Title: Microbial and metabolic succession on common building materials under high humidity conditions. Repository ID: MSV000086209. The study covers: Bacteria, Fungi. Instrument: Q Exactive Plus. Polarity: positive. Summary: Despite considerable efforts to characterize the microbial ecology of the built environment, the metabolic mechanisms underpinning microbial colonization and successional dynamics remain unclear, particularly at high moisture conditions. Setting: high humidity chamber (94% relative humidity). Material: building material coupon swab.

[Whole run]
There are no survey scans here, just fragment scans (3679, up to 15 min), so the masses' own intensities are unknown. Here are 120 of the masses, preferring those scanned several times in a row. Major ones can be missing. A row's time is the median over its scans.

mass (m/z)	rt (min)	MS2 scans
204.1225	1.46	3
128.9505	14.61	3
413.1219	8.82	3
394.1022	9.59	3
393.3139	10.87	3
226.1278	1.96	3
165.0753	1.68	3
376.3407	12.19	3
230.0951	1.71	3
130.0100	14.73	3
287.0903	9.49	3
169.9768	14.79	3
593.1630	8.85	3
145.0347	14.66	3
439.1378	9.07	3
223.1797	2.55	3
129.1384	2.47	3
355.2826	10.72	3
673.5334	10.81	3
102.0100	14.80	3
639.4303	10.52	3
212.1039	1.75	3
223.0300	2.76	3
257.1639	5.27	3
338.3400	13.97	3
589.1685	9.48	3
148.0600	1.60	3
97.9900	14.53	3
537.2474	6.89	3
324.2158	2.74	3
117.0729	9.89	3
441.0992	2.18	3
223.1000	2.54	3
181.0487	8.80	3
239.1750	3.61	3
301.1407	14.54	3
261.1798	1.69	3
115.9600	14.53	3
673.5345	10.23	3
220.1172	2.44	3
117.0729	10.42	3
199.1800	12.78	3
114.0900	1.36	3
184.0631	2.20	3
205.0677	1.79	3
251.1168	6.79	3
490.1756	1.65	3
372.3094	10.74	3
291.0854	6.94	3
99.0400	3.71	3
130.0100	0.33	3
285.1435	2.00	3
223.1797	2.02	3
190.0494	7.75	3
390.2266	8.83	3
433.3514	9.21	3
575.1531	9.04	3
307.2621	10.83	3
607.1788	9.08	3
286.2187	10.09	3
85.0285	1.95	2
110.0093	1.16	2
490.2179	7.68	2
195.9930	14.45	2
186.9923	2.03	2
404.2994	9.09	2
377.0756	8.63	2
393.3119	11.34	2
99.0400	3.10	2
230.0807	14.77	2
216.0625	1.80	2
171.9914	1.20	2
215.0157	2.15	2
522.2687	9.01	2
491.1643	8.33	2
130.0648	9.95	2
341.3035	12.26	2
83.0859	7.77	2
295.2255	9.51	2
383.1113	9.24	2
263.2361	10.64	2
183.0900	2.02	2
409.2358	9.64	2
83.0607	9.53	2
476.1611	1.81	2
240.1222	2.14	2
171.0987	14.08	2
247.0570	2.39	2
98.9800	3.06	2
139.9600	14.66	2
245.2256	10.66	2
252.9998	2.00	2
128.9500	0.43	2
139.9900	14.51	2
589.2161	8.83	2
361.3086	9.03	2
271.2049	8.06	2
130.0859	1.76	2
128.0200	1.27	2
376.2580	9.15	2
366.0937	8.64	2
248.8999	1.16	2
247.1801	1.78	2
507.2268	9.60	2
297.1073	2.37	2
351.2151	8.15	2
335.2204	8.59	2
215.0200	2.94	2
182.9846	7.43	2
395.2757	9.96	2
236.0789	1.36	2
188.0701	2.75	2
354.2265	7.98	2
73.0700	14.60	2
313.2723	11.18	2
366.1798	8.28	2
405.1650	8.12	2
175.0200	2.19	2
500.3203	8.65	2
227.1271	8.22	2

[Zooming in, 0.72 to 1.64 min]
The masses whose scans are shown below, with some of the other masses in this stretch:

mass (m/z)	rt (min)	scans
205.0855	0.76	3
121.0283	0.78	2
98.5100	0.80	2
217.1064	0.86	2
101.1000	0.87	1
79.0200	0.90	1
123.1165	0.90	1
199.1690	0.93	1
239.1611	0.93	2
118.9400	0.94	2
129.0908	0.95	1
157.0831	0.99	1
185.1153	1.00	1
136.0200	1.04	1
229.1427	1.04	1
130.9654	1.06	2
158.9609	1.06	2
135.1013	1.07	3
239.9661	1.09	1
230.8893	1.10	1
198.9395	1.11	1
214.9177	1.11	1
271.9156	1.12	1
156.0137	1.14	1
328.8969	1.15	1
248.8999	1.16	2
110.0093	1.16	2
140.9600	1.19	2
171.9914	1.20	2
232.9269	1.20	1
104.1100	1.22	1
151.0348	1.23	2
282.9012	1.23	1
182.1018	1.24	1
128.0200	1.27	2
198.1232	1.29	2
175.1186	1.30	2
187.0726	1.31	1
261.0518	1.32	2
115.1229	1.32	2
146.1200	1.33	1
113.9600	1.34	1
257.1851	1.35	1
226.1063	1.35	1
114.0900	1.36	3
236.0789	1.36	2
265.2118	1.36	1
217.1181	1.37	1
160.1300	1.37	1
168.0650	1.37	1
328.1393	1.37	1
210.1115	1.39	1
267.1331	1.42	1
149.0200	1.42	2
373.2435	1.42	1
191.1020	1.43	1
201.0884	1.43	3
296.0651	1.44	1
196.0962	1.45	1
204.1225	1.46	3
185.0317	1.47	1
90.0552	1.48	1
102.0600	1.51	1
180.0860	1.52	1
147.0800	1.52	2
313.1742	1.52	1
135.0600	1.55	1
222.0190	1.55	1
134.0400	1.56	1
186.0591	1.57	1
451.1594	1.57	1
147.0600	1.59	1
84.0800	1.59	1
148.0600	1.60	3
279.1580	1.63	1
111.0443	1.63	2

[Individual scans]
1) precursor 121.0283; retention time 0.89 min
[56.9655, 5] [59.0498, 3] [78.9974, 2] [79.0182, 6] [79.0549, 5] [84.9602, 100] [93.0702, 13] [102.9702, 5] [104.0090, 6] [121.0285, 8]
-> Probably not a sample metabolite as such: calcium adduct ion, CaCH9N2O2+. (p = 0.79)

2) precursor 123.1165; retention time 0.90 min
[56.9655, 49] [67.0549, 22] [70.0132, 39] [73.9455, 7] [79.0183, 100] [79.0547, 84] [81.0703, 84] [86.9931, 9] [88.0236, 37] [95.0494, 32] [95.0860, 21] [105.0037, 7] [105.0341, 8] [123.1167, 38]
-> The ion is C9H15+. May be an in-source fragment.

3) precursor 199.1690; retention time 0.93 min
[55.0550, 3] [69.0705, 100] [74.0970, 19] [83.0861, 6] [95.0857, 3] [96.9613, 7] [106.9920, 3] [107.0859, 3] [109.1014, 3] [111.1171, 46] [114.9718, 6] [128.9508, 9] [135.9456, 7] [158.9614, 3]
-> C12H23O2+; most likely C12H22O2 as [M+H]+. No structure assigned. (p = 0.90).
Fragment ions:
111.1171 C8H15+ loss of C4H8O2
83.0861 C6H11+
69.0705 C5H9+

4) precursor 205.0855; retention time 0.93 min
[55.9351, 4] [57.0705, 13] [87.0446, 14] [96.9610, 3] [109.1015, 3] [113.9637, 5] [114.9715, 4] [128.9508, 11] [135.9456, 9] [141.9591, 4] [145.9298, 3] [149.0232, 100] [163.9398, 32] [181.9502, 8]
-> Best ion formula, uncertain: C12H13O3+. A better scan would help confirm this. (p = 0.76).
Ranked candidates for C12H14O4 [M+H-H2O]+:
Monobutyl phthalate, CCCCOC(=O)c1ccccc1C(=O)O 0.20
Diethyl phthalate, CCOC(=O)c1ccccc1C(=O)OCC 0.03
not listed 0.77
Fragment ions:
149.0232 C8H5O3+ loss of C4H8
87.0446 C4H7O2+
57.0705 C4H9+

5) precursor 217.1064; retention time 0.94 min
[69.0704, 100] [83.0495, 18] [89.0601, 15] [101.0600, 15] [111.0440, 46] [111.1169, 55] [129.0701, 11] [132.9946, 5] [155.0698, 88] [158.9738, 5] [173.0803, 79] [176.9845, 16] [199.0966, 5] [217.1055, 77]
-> Ranked ion formulas (unconfirmed): C10H17O5+, score 0.86; C9H14N4NaO+, score 0.13. If right, neutral C10H16O5, [M+H]+. If C10H17O5+: peaks explained: 199.0966 C10H15O4+, 173.0803 C8H13O4+, 155.0698 C8H11O3+, 111.1169 C8H15+, 111.0440 C6H7O2+, 101.0600 C5H9O2+, 89.0601 C4H9O2+, 83.0495 C5H7O+, 69.0704 C5H9+. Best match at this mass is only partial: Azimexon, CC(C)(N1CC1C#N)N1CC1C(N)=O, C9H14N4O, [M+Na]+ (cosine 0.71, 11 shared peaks).

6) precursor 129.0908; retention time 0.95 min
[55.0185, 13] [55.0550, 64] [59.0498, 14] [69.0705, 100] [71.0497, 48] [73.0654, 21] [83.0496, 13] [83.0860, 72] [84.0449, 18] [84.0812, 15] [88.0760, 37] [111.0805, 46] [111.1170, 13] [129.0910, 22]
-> Precursor loses H2O to 111.0805, CH2O2 to 83.0860, C2H6O to 83.0496, C2H4O2 to 69.0705. Fragments with one fitting formula: 111.0805 C7H11O+, 88.0760 C4H10NO+, 84.0812 C5H10N+, 84.0449 C4H6NO+, 83.0860 C6H11+, 83.0496 C5H7O+, 73.0654 C4H9O+, 71.0497 C4H7O+, 69.0705 C5H9+, 59.0498 C3H7O+, 55.0550 C4H7+, 55.0185 C3H3O+. Commonly read as 84.0812 (lysine or pipecolate immonium), 84.0449 (glutamate or glutamine fragment), though other structures fit. No formula scored well. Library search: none.

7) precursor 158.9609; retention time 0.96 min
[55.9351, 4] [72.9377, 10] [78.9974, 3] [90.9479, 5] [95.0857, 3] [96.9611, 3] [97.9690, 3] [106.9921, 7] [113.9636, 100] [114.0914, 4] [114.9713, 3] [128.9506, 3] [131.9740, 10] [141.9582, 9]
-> Reads as inorganic or metal-containing ion. (p = 0.80)

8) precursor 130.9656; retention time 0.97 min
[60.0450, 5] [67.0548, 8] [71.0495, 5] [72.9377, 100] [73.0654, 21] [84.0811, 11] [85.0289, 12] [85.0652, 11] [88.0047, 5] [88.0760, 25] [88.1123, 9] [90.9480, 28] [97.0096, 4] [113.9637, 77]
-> Probably not a sample metabolite as such: iron adduct ion, FeC2H5NO2+. (p = 0.97)

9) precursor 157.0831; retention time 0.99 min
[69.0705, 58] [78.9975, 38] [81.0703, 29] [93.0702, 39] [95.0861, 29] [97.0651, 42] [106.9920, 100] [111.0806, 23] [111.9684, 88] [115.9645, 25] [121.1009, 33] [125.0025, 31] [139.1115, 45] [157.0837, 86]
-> Best ion formula, uncertain: C6H14NaO3+. A better scan would help confirm this. Much of the strong signal is not assigned to this ion.

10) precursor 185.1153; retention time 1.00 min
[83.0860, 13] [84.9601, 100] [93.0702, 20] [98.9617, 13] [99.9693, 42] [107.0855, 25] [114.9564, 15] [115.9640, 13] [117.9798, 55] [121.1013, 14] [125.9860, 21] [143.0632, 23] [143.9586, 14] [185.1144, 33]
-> Fragments with one fitting formula: 107.0855 C8H11+. No formula scored well. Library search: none.

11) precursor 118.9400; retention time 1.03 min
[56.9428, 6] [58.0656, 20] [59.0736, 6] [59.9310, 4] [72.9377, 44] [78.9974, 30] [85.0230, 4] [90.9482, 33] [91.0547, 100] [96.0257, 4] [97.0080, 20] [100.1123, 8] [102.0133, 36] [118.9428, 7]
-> No formula scored well. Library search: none.

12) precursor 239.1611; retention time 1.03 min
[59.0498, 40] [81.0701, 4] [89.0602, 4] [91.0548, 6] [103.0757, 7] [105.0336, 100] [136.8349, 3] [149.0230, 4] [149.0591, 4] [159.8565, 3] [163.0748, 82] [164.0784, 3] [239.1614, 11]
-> Best ion formula, uncertain: C12H24NaO3+. This ion alone may not settle the call.

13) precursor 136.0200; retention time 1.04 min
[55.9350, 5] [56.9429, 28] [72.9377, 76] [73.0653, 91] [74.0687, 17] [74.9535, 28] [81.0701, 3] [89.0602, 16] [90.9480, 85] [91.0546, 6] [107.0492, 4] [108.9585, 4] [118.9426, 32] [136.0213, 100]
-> No formula scored well. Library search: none.

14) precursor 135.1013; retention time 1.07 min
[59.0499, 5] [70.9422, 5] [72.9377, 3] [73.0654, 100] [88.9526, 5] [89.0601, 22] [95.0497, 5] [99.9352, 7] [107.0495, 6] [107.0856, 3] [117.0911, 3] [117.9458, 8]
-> [M+H]+ of C6H14O3, probably 2-(2-Ethoxyethoxy)ethanol, CCOCCOCCO. (p = 0.74). Likely class: Organooxygen compounds. A better scan would help confirm this.
Ranked candidates for C6H14O3 [M+H]+:
2-(2-Ethoxyethoxy)ethanol, CCOCCOCCO 0.74
not listed 0.26
Fragment ions:
89.0601 C4H9O2+ loss of C2H6O
73.0654 C4H9O+ (piece *CCOCC)
59.0499 C3H7O+ loss of C3H8O2

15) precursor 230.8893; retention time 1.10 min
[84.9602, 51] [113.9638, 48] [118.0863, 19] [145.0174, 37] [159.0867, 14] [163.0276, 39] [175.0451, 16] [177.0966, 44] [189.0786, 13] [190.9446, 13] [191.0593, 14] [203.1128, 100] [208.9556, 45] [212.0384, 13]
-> No formula scored well. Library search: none.

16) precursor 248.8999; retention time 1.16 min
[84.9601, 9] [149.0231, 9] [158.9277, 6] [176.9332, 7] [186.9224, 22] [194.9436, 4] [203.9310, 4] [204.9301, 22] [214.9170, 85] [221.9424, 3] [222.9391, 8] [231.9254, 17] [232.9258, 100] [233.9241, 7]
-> Reads as inorganic or metal-containing ion. (p = 0.80)

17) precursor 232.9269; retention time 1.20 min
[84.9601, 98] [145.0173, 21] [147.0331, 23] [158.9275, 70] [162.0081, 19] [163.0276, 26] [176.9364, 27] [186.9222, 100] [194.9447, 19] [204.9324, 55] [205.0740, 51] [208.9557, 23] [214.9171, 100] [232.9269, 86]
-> Precursor loses H2O to 214.9171, CO to 204.9324, CH2O2 to 186.9222, C2H2O3 to 158.9275. No formula scored well. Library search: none.

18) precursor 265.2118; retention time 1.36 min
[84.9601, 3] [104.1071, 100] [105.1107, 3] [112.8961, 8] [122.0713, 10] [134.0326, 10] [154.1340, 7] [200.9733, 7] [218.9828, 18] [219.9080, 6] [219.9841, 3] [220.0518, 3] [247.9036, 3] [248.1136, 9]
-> Fragments with one fitting formula: 122.0713 C6H8N3+, 104.1071 C5H14NO+. Commonly read as 104.1071 (choline), though other structures fit. No formula scored well. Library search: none.

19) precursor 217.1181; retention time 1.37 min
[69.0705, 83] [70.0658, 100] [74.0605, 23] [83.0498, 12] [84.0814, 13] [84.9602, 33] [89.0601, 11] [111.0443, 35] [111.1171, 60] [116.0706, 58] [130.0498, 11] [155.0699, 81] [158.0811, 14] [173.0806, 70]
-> C9H17N2O4+; most likely C9H16N2O4 as [M+H]+. No structure assigned. (p = 0.94). Likely class: Carboxylic acids and derivatives.
Fragment ions:
173.0806 C8H13O4+ loss of CH4N2
158.0811 C7H12NO3+ loss of C2H5NO
155.0699 C8H11O3+ loss of CH6N2O
130.0498 C5H8NO3+ loss of C4H9NO
116.0706 C5H10NO2+
111.1171 C8H15+
111.0443 C6H7O2+
89.0601 C4H9O2+
84.0814 C5H10N+
83.0498 C5H7O+
74.0605 C3H8NO+
70.0658 C4H8N+
69.0705 C5H9+

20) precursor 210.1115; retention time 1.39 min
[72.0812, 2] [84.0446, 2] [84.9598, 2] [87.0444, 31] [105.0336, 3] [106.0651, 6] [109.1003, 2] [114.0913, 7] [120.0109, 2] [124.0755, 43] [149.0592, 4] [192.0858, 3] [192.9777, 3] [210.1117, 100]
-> The ion is C11H16NO3+. (p = 0.99).
Fragment ions:
210.1117 C11H16NO3+ (precursor)
149.0592 C9H9O2+ loss of C2H7NO
124.0755 C7H10NO+ loss of C4H6O2
114.0913 C6H12NO+ loss of C5H4O2
109.1003 C8H13+
106.0651 C7H8N+
105.0336 C7H5O+
87.0444 C4H7O2+
72.0812 C4H10N+

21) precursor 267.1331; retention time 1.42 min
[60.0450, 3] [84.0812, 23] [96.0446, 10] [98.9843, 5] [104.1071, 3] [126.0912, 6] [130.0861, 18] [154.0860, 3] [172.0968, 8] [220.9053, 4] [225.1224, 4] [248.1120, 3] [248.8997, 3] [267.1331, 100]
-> The ion is C13H19N2O4+. (p = 0.96). Likely class: Carboxylic acids and derivatives.
Ranked candidates for C13H18N2O4 [M+H]+:
CC(=O)NC(CCCCn1ccc(=O)cc1)C(=O)O (in silico) 0.12
CC(=O)NC(CCCC[n+]1cccc(O)c1)C(=O)[O-] (in silico) 0.03
not listed 0.85
Fragment ions:
267.1331 C13H19N2O4+ (precursor)
225.1224 C11H17N2O3+ loss of C2H2O
172.0968 C8H14NO3+ loss of C5H5NO
154.0860 C8H12NO2+
130.0861 C6H12NO2+
126.0912 C7H12NO+
104.1071 C5H14NO+
96.0446 C5H6NO+
84.0812 C5H10N+
60.0450 C2H6NO+

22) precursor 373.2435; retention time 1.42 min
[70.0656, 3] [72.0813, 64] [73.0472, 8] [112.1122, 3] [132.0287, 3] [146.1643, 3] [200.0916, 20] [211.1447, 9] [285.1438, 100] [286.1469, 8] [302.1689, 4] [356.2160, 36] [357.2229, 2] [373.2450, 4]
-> C17H33N4O5+; most likely C17H32N4O5 as [M+H]+. No structure assigned. (p = 0.99). Likely class: Carboxylic acids and derivatives.
Ranked candidates for C17H32N4O5 [M+H]+:
Kojistatin A, CCC(C)C(NC(=O)C1OC1C(=O)O)C(=O)NCCCCNCCCN 0.19
CC(C)CC(NC(=O)C1OC1C(=O)O)C(=O)N(CCCN)CCCCN 0.10
CCC(C)C(NC(=O)C1OC1C(=O)O)C(=O)NCCCNCCCCN (in silico) 0.06
not listed 0.65
Fragment ions:
373.2450 C17H33N4O5+ (precursor)
285.1438 C13H21N2O5+ loss of C4H12N2
211.1447 C11H19N2O2+
200.0916 C9H14NO4+
72.0813 C4H10N+

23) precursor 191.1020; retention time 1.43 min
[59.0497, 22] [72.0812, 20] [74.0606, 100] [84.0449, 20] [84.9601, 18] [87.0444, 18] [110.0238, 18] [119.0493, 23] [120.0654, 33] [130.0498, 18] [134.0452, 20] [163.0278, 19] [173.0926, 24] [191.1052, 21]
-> C7H15N2O4+; most likely C7H14N2O4 as [M+H]+. No structure assigned. (p = 0.92).
Fragment ions:
173.0926 C7H13N2O3+ loss of H2O
134.0452 C4H8NO4+ loss of C3H7N
130.0498 C5H8NO3+ loss of C2H7NO
120.0654 C4H10NO3+ loss of C3H5NO
110.0238 C5H4NO2+
87.0444 C4H7O2+
84.0449 C4H6NO+
74.0606 C3H8NO+
72.0812 C4H10N+
59.0497 C3H7O+

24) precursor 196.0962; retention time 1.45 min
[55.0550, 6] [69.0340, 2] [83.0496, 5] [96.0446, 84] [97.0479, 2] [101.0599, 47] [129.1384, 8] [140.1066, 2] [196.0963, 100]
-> The ion is C10H14NO3+. (p = 0.99).
Ranked candidates for C10H13NO3 [M+H]+:
5-(4-oxo-1-pyridinyl)pentanoic acid, O=C(O)CCCCn1ccc(=O)cc1 0.14
O=C([O-])CCCC[n+]1cccc(O)c1 (in silico) 0.03
not listed 0.83
Fragment ions:
196.0963 C10H14NO3+ (precursor)
101.0599 C5H9O2+ loss of C5H5NO
96.0446 C5H6NO+
83.0496 C5H7O+
55.0550 C4H7+

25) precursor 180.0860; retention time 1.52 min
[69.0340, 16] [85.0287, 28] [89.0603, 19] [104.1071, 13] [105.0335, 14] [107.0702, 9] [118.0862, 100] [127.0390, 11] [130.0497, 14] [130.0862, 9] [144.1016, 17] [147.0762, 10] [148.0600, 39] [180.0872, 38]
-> C6H14NO5+; most likely C6H13NO5 as [M+H]+. No structure assigned. (p = 0.85).
Ranked candidates:
1,6-anhydro-b-glucose, OC1C2COC(O2)C(O)C1O as [M+NH4]+ 0.17
2-amino-6-(hydroxymethyl)oxane-3,4,5-triol, NC1OC(CO)C(O)C(O)C1O as [M+H]+ 0.06
not listed 0.77
Fragment ions:
180.0872 C6H14NO5+ (precursor)
148.0600 C5H10NO4+ loss of CH4O
130.0497 C5H8NO3+
127.0390 C6H7O3+ loss of 2 H2O + NH3
118.0862 C5H12NO2+ loss of CH2O3
107.0702 C4H11O3+ loss of C2H3NO2
89.0603 C4H9O2+ loss of C2H5NO3
85.0287 C4H5O2+
69.0340 C4H5O+

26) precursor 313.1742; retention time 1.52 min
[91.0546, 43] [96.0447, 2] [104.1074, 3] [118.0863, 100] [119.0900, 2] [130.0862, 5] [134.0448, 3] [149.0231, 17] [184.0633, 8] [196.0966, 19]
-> Ranked ion formulas (unconfirmed): C15H25N2O5+, score 0.67. If right, neutral C15H24N2O5, [M+H]+. If C15H25N2O5+: assigned product ions: 196.0966 C10H14NO3+, 149.0231 C8H5O3+, 130.0862 C6H12NO2+, 118.0863 C5H12NO2+, 91.0546 C7H7+. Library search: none.

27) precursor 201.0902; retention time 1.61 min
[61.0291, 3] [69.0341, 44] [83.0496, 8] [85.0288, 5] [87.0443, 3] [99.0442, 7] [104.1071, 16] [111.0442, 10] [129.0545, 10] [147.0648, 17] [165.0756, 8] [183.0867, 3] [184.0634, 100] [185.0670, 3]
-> Precursor loses NH3 to 184.0634. Fragments with one fitting formula: 111.0442 C6H7O2+, 104.1071 C5H14NO+, 99.0442 C5H7O2+, 85.0288 C4H5O2+, 83.0496 C5H7O+, 69.0341 C4H5O+. Commonly read as 104.1071 (choline), though other structures fit. No formula scored well. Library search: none.

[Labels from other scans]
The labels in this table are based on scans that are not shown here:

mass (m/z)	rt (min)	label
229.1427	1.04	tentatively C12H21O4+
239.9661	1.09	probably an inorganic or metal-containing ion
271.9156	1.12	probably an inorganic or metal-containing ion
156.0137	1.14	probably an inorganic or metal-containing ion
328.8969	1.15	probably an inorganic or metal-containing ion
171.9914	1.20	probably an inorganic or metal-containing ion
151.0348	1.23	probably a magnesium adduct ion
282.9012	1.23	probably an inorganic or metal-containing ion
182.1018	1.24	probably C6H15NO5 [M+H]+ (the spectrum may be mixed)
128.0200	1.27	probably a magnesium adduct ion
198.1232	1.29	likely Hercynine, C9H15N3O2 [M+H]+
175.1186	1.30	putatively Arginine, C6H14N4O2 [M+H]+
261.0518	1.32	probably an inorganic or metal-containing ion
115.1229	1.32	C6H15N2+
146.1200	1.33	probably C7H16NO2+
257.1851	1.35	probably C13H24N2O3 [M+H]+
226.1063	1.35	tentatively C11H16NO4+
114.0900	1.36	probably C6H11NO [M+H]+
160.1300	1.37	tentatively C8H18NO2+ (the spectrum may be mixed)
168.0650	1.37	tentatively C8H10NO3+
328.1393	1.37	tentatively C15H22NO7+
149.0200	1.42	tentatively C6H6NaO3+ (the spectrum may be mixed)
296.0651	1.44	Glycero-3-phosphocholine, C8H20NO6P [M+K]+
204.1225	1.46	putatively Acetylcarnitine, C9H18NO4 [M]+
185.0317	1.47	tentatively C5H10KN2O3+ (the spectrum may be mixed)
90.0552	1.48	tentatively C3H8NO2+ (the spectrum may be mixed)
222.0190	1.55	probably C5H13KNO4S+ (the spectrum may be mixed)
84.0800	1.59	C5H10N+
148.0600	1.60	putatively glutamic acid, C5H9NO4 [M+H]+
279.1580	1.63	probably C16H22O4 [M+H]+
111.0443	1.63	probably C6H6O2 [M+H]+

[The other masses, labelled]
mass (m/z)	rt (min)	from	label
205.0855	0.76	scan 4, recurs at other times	tentatively C12H13O3+ (perhaps background, or a peak's tail)
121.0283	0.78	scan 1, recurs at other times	probably a calcium adduct ion (perhaps background, or a peak's tail)
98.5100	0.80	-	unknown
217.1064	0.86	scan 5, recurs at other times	unknown (perhaps background, or a peak's tail)
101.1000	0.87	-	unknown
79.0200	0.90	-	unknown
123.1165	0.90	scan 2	probably C9H15+
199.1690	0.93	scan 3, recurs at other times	probably C12H22O2 [M+H]+ (perhaps background, or a peak's tail)
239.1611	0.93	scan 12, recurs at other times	tentatively C12H24NaO3+ (perhaps background, or a peak's tail)
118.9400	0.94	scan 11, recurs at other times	unknown (perhaps background, or a peak's tail)
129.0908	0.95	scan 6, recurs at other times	unknown (perhaps background, or a peak's tail)
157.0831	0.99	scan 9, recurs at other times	tentatively C6H14NaO3+ (the spectrum may be mixed) (perhaps background, or a peak's tail)
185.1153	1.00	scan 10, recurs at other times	unknown (perhaps background, or a peak's tail)
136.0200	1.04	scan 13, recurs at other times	unknown (perhaps background, or a peak's tail)
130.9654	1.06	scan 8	probably an iron adduct ion
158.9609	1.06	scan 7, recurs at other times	probably an inorganic or metal-containing ion (perhaps background, or a peak's tail)
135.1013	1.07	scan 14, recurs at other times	likely 2-(2-Ethoxyethoxy)ethanol, C6H14O3 [M+H]+, usually a lab contaminant (perhaps background, or a peak's tail)
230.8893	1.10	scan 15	unknown
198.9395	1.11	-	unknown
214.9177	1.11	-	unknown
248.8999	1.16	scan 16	probably an inorganic or metal-containing ion
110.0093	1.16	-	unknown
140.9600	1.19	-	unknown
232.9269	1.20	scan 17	unknown
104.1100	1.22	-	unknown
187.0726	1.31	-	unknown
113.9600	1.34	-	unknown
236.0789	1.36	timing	probably [M+K]+ of the molecule that gives 198.1232 (likely Hercynine)
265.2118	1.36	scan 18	unknown
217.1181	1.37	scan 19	probably C9H16N2O4 [M+H]+
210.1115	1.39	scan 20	C11H16NO3+
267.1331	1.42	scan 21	C13H19N2O4+
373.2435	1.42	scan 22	probably C17H32N4O5 [M+H]+
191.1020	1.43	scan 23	probably C7H14N2O4 [M+H]+
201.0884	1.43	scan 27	unknown
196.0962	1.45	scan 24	C10H14NO3+
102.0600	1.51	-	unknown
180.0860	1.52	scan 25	probably C6H13NO5 [M+H]+
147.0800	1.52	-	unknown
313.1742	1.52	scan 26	unknown
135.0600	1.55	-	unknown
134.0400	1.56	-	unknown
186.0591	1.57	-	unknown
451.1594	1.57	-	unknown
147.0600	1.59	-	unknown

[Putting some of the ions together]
- At 1.29 min, 2 masses probably come from one molecule, likely Hercynine (C9H15N3O2): 198.1232 [M+H]+ and 236.0789 [M+K]+.